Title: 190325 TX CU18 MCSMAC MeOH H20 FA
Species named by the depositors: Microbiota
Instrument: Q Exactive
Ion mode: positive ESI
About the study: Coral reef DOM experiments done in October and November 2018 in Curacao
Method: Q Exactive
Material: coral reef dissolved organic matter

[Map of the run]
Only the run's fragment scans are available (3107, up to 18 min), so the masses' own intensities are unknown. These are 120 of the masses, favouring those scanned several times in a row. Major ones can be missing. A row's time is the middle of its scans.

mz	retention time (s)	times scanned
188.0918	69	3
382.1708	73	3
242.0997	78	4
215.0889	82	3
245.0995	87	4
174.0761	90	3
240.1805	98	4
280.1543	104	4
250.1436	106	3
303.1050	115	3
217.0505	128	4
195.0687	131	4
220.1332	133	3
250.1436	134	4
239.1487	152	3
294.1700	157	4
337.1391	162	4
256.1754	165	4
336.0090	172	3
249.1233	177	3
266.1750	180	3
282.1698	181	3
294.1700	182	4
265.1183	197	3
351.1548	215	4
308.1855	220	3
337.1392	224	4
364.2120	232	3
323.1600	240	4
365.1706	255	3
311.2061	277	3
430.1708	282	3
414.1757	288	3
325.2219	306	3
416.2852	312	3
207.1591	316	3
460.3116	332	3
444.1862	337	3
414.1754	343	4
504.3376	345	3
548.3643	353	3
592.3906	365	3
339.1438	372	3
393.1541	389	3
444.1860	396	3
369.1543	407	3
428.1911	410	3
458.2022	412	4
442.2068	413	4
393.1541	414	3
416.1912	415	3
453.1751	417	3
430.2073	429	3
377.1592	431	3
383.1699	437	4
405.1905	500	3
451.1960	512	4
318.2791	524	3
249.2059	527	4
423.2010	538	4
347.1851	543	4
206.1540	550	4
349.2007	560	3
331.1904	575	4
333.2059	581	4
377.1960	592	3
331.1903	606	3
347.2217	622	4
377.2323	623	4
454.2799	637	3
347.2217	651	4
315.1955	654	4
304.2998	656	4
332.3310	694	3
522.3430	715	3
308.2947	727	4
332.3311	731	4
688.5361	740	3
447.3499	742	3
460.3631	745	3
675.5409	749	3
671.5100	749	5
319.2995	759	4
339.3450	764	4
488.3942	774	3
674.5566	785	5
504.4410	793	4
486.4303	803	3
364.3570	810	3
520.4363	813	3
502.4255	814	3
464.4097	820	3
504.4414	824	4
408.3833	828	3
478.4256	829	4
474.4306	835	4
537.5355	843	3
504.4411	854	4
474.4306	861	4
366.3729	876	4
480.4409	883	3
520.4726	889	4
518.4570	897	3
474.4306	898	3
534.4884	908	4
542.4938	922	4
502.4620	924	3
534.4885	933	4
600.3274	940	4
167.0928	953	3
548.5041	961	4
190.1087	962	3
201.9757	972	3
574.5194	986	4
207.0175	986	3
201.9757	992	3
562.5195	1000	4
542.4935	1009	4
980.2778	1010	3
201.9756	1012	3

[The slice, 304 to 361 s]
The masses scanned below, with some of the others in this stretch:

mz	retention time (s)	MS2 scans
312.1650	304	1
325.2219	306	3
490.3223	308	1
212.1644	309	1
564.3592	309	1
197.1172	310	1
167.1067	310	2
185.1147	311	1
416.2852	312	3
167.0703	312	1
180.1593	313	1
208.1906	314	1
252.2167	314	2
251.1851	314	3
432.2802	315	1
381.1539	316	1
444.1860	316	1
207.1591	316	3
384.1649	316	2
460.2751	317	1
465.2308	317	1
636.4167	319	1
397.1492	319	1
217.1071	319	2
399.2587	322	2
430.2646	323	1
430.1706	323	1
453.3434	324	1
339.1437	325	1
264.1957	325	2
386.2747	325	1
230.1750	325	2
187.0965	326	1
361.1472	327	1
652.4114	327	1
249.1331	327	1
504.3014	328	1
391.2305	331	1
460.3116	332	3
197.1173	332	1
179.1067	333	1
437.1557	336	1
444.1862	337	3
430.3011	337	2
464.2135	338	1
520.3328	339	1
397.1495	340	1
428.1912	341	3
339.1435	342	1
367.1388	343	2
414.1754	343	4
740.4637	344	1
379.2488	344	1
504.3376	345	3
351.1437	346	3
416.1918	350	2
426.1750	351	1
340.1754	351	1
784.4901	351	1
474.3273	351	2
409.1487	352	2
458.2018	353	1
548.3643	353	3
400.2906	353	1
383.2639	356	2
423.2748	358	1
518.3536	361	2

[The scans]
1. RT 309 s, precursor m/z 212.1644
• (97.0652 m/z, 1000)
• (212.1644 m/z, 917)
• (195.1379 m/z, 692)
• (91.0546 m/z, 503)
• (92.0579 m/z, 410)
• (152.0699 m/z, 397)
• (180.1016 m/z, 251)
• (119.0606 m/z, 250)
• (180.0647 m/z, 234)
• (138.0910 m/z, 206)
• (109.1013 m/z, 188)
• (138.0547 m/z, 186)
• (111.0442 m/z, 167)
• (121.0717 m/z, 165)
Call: Fragment formulas: 195.1379 C12H19O2+, 138.0910 C8H12NO+, 111.0442 C6H7O2+, 109.1013 C8H13+, 97.0652 C6H9O+, 91.0546 C7H7+. The ion is C12H22NO2+.

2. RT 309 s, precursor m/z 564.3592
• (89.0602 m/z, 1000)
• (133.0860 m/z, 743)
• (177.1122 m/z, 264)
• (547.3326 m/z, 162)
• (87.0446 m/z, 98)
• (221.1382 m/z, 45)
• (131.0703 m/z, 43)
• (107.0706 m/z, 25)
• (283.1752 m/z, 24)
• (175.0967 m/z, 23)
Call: Assigned ions: 547.3326 C24H51O13+, 177.1122 C8H17O4+, 133.0860 C6H13O3+, 89.0602 C4H9O2+. [M+NH4]+ of dodecaethylene glycol (C24H50O13); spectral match. OCCOCCOCCOCCOCCOCCOCCOCCOCCOCCOCCOCCO

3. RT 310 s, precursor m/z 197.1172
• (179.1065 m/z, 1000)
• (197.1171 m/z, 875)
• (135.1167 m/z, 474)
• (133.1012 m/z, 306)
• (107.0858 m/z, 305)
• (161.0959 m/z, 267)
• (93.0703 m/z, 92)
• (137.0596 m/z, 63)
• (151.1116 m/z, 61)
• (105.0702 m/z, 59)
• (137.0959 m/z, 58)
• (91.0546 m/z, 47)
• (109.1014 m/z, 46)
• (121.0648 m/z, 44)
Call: The precursor loses H2O (water) to 179.1065. Putatively Loliolide (C11H16O3, [M+H]+): C1(C)(C)CC(O)CC2(C)OC(=O)C=C12

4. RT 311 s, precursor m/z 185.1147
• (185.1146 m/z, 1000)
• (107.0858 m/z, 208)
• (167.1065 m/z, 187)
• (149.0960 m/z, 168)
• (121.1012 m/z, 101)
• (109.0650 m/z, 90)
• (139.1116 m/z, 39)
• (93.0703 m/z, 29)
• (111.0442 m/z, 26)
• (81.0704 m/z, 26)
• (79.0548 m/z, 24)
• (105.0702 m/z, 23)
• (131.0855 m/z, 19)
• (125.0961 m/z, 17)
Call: The ion is C8H18NaO3+. Another ion of the same compound would help confirm this.

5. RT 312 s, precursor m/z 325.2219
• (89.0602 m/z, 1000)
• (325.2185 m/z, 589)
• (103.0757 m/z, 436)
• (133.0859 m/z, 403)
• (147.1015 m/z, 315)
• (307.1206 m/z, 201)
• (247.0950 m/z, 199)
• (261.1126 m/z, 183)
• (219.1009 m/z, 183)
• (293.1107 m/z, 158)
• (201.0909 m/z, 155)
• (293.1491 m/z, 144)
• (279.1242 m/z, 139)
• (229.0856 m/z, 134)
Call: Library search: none. Tentative formulas, best first: C15H33O7+, score 0.41. Low-mass fragments fit 147.1015 C7H15O3+, 133.0859 C6H13O3+, 103.0757 C5H11O2+, 89.0602 C4H9O2+.

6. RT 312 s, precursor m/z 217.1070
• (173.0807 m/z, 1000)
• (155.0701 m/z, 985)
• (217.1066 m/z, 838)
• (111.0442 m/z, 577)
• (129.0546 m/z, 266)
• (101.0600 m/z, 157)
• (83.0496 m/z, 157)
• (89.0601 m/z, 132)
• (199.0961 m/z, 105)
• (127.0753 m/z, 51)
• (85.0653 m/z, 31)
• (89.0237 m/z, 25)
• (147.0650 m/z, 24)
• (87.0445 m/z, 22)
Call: Assigned ions: 173.0807 C8H13O4+, 155.0701 C8H11O3+, 129.0546 C6H9O3+, 111.0442 C6H7O2+, 101.0600 C5H9O2+, 83.0496 C5H7O+. Tentatively Lactone G (AA-DEG), O=C1CCCCC(=O)OCCOCCO1 (C10H16O5, [M+H]+).
Ranked candidates for C10H16O5 [M+H]+: Lactone G (AA-DEG), O=C1CCCCC(=O)OCCOCCO1 0.62; something else 0.38

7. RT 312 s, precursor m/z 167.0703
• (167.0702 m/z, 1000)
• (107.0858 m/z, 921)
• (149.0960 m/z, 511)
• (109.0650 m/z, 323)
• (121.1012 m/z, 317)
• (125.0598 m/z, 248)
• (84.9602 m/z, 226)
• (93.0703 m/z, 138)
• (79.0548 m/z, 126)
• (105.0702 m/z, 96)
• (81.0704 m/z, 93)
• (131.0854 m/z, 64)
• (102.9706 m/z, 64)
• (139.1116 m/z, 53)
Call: Assigned ions: 125.0598 C7H9O2+, 109.0650 C7H9O+, 93.0703 C7H9+. Ion C9H11O3+, likely [M+H]+ of C9H10O3; structure open.

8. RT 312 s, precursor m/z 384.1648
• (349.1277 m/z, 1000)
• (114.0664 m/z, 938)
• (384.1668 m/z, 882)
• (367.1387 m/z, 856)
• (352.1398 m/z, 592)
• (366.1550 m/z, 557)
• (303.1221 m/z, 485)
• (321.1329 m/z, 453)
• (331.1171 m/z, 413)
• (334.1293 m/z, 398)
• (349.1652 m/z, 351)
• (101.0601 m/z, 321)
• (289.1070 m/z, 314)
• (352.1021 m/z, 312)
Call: Assigned product ions: 367.1387 C18H23O8+, 366.1550 C18H24NO7+, 352.1398 C17H22NO7+, 334.1293 C17H20NO6+, 289.1070 C16H17O5+, 101.0601 C5H9O2+. The ion is C18H26NO8+.

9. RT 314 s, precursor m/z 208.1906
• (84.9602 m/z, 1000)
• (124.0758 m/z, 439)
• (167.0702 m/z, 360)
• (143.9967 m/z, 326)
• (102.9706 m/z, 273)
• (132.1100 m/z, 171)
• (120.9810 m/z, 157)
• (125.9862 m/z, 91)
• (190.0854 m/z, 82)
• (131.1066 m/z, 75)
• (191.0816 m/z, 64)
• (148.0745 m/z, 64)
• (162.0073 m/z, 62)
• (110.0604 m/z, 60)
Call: Ion formula probably C10H26NO3+. This spectrum alone may not be enough to confirm it. Much of the strong signal is not assigned to this ion.

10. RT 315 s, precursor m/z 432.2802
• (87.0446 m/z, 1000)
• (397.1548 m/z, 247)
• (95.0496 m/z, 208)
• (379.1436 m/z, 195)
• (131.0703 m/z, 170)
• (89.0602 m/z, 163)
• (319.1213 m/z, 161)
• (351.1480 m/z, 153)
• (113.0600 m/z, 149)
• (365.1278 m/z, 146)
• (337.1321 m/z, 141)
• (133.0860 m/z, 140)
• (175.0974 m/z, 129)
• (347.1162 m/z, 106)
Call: Fragment formulas: 95.0496 C6H7O+, 87.0446 C4H7O2+. [M+NH4]+ of C18H38O10; probably Nonaethylene glycol, OCCOCCOCCOCCOCCOCCOCCOCCOCCO or a near isomer.
Ranked candidates for C18H38O10 [M+NH4]+: Nonaethylene glycol, OCCOCCOCCOCCOCCOCCOCCOCCOCCO 0.36; something else 0.64

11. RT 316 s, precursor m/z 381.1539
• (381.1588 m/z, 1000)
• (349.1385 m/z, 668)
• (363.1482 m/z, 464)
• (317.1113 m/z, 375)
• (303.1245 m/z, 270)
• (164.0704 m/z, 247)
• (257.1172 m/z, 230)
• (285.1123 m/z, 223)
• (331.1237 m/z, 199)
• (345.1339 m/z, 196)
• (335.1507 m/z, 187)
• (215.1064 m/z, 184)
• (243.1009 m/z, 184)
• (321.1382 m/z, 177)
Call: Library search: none. No confident formula. Neutral losses: 2 H2O to 345.1339.

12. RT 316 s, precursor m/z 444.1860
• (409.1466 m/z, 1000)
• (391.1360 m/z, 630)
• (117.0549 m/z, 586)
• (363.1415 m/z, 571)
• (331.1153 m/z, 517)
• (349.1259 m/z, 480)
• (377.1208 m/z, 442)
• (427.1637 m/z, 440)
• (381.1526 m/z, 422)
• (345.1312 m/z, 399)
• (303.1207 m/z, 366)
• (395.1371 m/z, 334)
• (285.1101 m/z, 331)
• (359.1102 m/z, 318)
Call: Ion formula probably C20H30NO10+. Another ion of the same compound would help confirm this.

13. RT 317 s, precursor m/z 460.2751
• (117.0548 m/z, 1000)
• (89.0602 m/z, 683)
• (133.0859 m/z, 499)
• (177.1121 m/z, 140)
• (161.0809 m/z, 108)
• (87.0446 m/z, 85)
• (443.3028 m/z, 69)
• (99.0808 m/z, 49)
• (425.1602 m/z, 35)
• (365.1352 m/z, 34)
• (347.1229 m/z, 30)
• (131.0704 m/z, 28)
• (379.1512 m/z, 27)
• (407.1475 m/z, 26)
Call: Assigned ions: 177.1121 C8H17O4+, 161.0809 C7H13O4+, 133.0859 C6H13O3+, 117.0548 C5H9O3+, 89.0602 C4H9O2+, 87.0446 C4H7O2+. Likely COC(=O)COCCOCCOCCOCCOCCOCCOCCOCCO (C19H38O11, [M+NH4]+).
Ranked candidates for C19H38O11 [M+NH4]+: COC(=O)COCCOCCOCCOCCOCCOCCOCCOCCO 0.72; O=C(O)CCOCCOCCOCCOCCOCCOCCOCCOCCO 0.05; something else 0.23

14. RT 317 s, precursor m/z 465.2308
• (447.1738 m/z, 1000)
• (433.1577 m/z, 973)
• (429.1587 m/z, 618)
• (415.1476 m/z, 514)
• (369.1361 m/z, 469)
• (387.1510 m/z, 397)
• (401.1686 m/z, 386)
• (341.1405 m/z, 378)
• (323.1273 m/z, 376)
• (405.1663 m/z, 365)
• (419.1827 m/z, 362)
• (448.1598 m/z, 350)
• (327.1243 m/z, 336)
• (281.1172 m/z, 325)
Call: Appears at about the same time as scan 13, and together they fit one molecule, C19H38O11, as [M+NH4]+ there and [M+Na]+ here. That would make the ion C19H38NaO11+.

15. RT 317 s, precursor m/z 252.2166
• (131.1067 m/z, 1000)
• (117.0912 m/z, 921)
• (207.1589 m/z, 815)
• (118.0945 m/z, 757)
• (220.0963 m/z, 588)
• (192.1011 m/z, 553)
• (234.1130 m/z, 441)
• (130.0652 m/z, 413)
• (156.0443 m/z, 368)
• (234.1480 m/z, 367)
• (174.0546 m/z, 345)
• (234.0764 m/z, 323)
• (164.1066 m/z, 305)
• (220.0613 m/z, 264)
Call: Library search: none. No confident formula. Neutral losses: C2H7N to 207.1589.

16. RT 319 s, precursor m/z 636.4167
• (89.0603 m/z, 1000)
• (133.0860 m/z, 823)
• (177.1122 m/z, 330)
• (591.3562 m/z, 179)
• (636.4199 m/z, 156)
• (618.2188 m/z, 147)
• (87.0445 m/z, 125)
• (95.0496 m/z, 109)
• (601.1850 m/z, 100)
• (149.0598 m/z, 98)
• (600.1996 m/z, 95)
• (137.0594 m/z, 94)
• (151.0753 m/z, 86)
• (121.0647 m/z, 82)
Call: Ion formula probably C28H62NO14+. This spectrum alone may not be enough to confirm it.

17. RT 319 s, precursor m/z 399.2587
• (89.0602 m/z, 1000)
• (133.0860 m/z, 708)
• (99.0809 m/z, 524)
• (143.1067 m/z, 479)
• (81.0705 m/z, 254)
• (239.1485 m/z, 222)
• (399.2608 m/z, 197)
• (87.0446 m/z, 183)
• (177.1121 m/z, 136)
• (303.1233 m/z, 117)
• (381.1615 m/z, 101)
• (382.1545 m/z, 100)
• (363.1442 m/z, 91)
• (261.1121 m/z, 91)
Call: Assigned product ions: 143.1067 C8H15O2+, 133.0860 C6H13O3+, 99.0809 C6H11O+, 89.0602 C4H9O2+. Ion C18H39O9+, likely [M+H]+ of C18H38O9; structure open.

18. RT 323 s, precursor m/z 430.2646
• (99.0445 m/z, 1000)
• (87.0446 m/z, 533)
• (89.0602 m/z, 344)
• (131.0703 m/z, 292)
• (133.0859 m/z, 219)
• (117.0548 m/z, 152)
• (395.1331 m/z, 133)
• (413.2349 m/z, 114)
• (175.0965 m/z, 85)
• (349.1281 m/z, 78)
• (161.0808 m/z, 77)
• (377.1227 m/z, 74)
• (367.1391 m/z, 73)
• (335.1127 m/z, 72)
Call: Assigned product ions: 99.0445 C5H7O2+, 89.0602 C4H9O2+, 87.0446 C4H7O2+. Tentatively COC(=O)CCOCCOCCOCCOCCOCCOCCOCCO or a related isomer (C18H36O10, [M+NH4]+).
Ranked candidates for C18H36O10 [M+NH4]+: COC(=O)CCOCCOCCOCCOCCOCCOCCOCCO 0.27; something else 0.73

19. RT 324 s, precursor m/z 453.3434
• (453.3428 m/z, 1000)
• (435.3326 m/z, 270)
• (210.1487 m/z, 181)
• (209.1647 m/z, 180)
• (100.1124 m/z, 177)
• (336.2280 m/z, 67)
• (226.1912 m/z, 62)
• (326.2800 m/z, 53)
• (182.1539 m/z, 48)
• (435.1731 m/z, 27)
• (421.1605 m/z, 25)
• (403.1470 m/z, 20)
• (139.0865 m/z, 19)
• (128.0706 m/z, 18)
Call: Assigned product ions: 336.2280 C18H30N3O3+, 210.1487 C12H20NO2+, 209.1647 C12H21N2O+, 100.1124 C6H14N+. The ion is C24H45N4O4+. Likely class: Lactams.

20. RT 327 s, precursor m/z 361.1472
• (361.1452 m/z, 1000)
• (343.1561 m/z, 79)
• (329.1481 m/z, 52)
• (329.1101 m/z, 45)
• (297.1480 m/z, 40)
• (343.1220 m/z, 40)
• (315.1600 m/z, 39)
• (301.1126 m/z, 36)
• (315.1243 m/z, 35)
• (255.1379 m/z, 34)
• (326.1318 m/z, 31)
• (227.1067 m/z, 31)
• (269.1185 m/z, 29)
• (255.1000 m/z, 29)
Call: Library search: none. No confident formula.

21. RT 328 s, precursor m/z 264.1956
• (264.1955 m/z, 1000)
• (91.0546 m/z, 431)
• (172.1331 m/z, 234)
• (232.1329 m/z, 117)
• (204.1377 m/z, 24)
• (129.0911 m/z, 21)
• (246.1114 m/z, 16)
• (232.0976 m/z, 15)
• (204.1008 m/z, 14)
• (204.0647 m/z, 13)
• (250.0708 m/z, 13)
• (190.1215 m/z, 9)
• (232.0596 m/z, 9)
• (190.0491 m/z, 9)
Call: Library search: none. Tentative formulas, best first: C16H26NO2+, score 0.25. Low-mass fragments fit 91.0546 C7H7+.

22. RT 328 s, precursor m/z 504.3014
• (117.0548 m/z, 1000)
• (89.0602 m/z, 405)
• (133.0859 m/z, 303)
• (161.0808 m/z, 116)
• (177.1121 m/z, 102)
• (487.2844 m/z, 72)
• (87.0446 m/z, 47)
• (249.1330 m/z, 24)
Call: Peaks explained: 133.0859 C6H13O3+, 117.0548 C5H9O3+, 89.0602 C4H9O2+. Likely COC(=O)COCCOCCOCCOCCOCCOCCOCCOCCOCCO (C21H42O12, [M+NH4]+). Likely class: Carboxylic acids and derivatives.
Ranked candidates for C21H42O12 [M+NH4]+: COC(=O)COCCOCCOCCOCCOCCOCCOCCOCCOCCO 0.78; something else 0.22

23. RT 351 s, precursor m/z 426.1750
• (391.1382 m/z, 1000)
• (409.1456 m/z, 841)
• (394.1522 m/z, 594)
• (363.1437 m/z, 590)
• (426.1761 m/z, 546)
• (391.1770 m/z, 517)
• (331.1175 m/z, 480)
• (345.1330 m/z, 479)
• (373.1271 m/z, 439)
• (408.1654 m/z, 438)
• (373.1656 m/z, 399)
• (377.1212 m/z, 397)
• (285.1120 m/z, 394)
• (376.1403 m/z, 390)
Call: Assigned ions: 408.1654 C20H26NO8+, 363.1437 C19H23O7+, 331.1175 C18H19O6+, 285.1120 C17H17O4+. The ion is C20H28NO9+.

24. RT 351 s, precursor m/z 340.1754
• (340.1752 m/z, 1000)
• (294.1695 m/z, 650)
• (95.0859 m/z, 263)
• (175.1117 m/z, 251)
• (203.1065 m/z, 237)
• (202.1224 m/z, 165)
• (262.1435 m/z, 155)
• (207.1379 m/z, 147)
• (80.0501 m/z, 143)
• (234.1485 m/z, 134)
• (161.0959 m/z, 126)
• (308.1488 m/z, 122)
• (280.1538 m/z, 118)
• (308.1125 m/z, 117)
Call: Ion C17H26NO6+, likely [M+H]+ of C17H25NO6; structure open.

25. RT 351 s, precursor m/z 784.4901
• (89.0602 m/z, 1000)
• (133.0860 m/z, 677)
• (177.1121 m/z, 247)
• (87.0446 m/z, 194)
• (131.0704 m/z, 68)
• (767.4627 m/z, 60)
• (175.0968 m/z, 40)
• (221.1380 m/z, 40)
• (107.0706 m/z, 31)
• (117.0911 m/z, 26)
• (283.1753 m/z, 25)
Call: Assigned ions: 177.1121 C8H17O4+, 133.0860 C6H13O3+, 89.0602 C4H9O2+. Likely HO-PEG17-OH, OCCOCCOCCOCCOCCOCCOCCOCCOCCOCCOCCOCCOCCOCCOCCOCCOCCO (C34H70O18, [M+NH4]+). Likely class: Organooxygen compounds.
Ranked candidates for C34H70O18 [M+NH4]+: HO-PEG17-OH, OCCOCCOCCOCCOCCOCCOCCOCCOCCOCCOCCOCCOCCOCCOCCOCCOCCO 0.87; something else 0.13

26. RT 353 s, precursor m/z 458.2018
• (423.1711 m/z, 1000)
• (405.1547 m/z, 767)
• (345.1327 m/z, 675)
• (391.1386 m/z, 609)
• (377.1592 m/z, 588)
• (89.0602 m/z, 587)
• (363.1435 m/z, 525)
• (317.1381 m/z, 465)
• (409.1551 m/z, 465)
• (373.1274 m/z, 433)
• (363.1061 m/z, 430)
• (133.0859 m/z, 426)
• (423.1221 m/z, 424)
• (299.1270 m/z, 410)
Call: Assigned ions: 405.1547 C21H25O8+, 391.1386 C20H23O8+. Ion C21H32NO10+, likely [M+NH4]+ of C21H28O10; structure open.

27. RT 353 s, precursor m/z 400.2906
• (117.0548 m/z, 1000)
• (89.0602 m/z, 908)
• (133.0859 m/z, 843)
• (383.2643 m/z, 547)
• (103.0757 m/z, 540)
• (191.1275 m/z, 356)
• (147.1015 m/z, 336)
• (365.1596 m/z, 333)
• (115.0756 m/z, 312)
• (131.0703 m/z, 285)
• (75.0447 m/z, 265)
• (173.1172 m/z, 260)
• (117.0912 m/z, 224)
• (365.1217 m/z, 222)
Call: Assigned ions: 133.0859 C6H13O3+, 117.0548 C5H9O3+, 89.0602 C4H9O2+. Ion C18H42NO8+, likely [M+NH4]+ of C18H38O8; structure open. Likely class: Organooxygen compounds.

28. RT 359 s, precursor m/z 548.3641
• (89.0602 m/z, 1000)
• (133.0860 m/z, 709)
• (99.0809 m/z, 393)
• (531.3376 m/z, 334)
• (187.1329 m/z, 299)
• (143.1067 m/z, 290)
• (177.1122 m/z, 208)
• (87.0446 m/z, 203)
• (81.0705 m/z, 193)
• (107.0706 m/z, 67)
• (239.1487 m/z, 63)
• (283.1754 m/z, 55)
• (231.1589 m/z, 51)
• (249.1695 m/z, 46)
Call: Assigned product ions: 133.0860 C6H13O3+, 99.0809 C6H11O+, 89.0602 C4H9O2+. Ion C24H54NO12+, likely [M+NH4]+ of C24H50O12; structure open.

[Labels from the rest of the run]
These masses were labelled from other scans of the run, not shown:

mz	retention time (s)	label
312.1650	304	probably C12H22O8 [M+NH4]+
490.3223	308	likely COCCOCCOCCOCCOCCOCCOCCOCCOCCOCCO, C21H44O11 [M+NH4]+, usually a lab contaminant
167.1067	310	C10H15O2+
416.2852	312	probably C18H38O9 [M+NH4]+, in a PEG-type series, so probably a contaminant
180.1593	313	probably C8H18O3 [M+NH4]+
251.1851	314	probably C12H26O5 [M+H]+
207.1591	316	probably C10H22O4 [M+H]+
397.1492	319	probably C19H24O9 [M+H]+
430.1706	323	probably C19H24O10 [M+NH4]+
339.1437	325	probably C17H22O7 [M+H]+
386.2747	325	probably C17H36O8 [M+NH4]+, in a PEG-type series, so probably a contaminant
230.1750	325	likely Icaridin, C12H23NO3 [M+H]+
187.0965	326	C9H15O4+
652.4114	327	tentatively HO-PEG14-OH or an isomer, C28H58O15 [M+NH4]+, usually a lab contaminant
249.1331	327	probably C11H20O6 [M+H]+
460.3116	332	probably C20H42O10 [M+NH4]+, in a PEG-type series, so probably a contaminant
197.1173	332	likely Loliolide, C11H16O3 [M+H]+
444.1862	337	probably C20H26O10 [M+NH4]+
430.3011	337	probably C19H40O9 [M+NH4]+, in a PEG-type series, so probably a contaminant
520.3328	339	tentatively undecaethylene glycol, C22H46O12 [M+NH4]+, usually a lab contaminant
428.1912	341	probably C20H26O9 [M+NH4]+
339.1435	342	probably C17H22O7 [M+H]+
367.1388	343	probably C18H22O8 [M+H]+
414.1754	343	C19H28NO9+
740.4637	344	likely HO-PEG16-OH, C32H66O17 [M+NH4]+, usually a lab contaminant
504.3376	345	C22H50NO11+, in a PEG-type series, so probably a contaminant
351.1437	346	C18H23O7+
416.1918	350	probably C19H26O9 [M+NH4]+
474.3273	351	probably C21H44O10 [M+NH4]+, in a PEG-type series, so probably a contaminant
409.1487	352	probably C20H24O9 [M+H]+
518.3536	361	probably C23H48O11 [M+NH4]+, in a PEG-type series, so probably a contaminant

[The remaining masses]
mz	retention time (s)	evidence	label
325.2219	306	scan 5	no label
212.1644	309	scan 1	C12H22NO2+
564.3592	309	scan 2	putatively dodecaethylene glycol, C24H50O13 [M+NH4]+, usually a lab contaminant
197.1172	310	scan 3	putatively Loliolide, C11H16O3 [M+H]+
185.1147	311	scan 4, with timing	probably [M+Na]+ of the molecule that gives 180.1593 (C8H18O3)
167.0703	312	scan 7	probably C9H10O3 [M+H]+
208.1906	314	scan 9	tentatively C10H26NO3+ (the spectrum may be mixed)
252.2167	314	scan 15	no label
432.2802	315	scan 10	likely Nonaethylene glycol or an isomer, C18H38O10 [M+NH4]+, usually a lab contaminant
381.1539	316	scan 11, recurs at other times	no label (perhaps background, or a peak's tail)
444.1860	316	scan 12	tentatively C20H30NO10+
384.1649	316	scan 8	probably C18H26NO8+
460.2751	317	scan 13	likely COC(=O)COCCOCCOCCOCCOCCOCCOCCOCCO, C19H38O11 [M+NH4]+, usually a lab contaminant
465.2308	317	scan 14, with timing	probably [M+Na]+ of the molecule that gives 460.2751 (likely COC(=O)COCCOCCOCCOCCOCCOCCOCCOCCO), usually a lab contaminant
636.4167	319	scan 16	tentatively C28H62NO14+, in a PEG-type series, so probably a contaminant
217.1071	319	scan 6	tentatively Lactone G (AA-DEG), C10H16O5 [M+H]+, usually a lab contaminant
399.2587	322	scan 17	probably C18H38O9 [M+H]+, in a PEG-type series, so probably a contaminant
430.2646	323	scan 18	tentatively COC(=O)CCOCCOCCOCCOCCOCCOCCOCCO or an isomer, C18H36O10 [M+NH4]+, usually a lab contaminant
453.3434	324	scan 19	C24H45N4O4+
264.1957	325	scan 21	no label
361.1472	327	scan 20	no label
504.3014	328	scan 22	likely COC(=O)COCCOCCOCCOCCOCCOCCOCCOCCOCCO, C21H42O12 [M+NH4]+, usually a lab contaminant
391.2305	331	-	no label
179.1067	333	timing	probably [M+H-H2O]+ of the molecule that gives 197.1173 (likely Loliolide)
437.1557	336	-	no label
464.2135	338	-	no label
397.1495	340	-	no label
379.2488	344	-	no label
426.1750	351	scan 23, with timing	probably [M+NH4]+ of the molecule that gives 409.1487 (C20H24O9)
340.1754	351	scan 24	probably C17H25NO6 [M+H]+
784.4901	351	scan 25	likely HO-PEG17-OH, C34H70O18 [M+NH4]+, usually a lab contaminant
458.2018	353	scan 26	probably C21H28O10 [M+NH4]+
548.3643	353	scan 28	probably C24H50O12 [M+NH4]+, in a PEG-type series, so probably a contaminant
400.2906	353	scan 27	probably C18H38O8 [M+NH4]+, in a PEG-type series, so probably a contaminant
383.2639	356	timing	probably [M+H]+ of the molecule that gives 400.2906 (C18H38O8), in a PEG-type series, so probably a contaminant
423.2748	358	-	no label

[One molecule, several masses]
- At 313 s, 2 masses probably come from one molecule, C8H18O3: 180.1593 [M+NH4]+ and 185.1147 [M+Na]+.
- At 317 s, 2 masses probably come from one molecule, likely COC(=O)COCCOCCOCCOCCOCCOCCOCCOCCO (C19H38O11), usually a lab contaminant: 460.2751 [M+NH4]+ and 465.2308 [M+Na]+.
- At 332 s, 2 masses probably come from one molecule, likely Loliolide (C11H16O3): 197.1173 [M+H]+ and 179.1067 [M+H-H2O]+.
- At 352 s, 2 masses probably come from one molecule, C20H24O9: 409.1487 [M+H]+ and 426.1750 [M+NH4]+.
- At 353 s, 2 masses probably come from one molecule, C18H38O8, in a PEG-type series, so probably a contaminant: 400.2906 [M+NH4]+ and 383.2639 [M+H]+.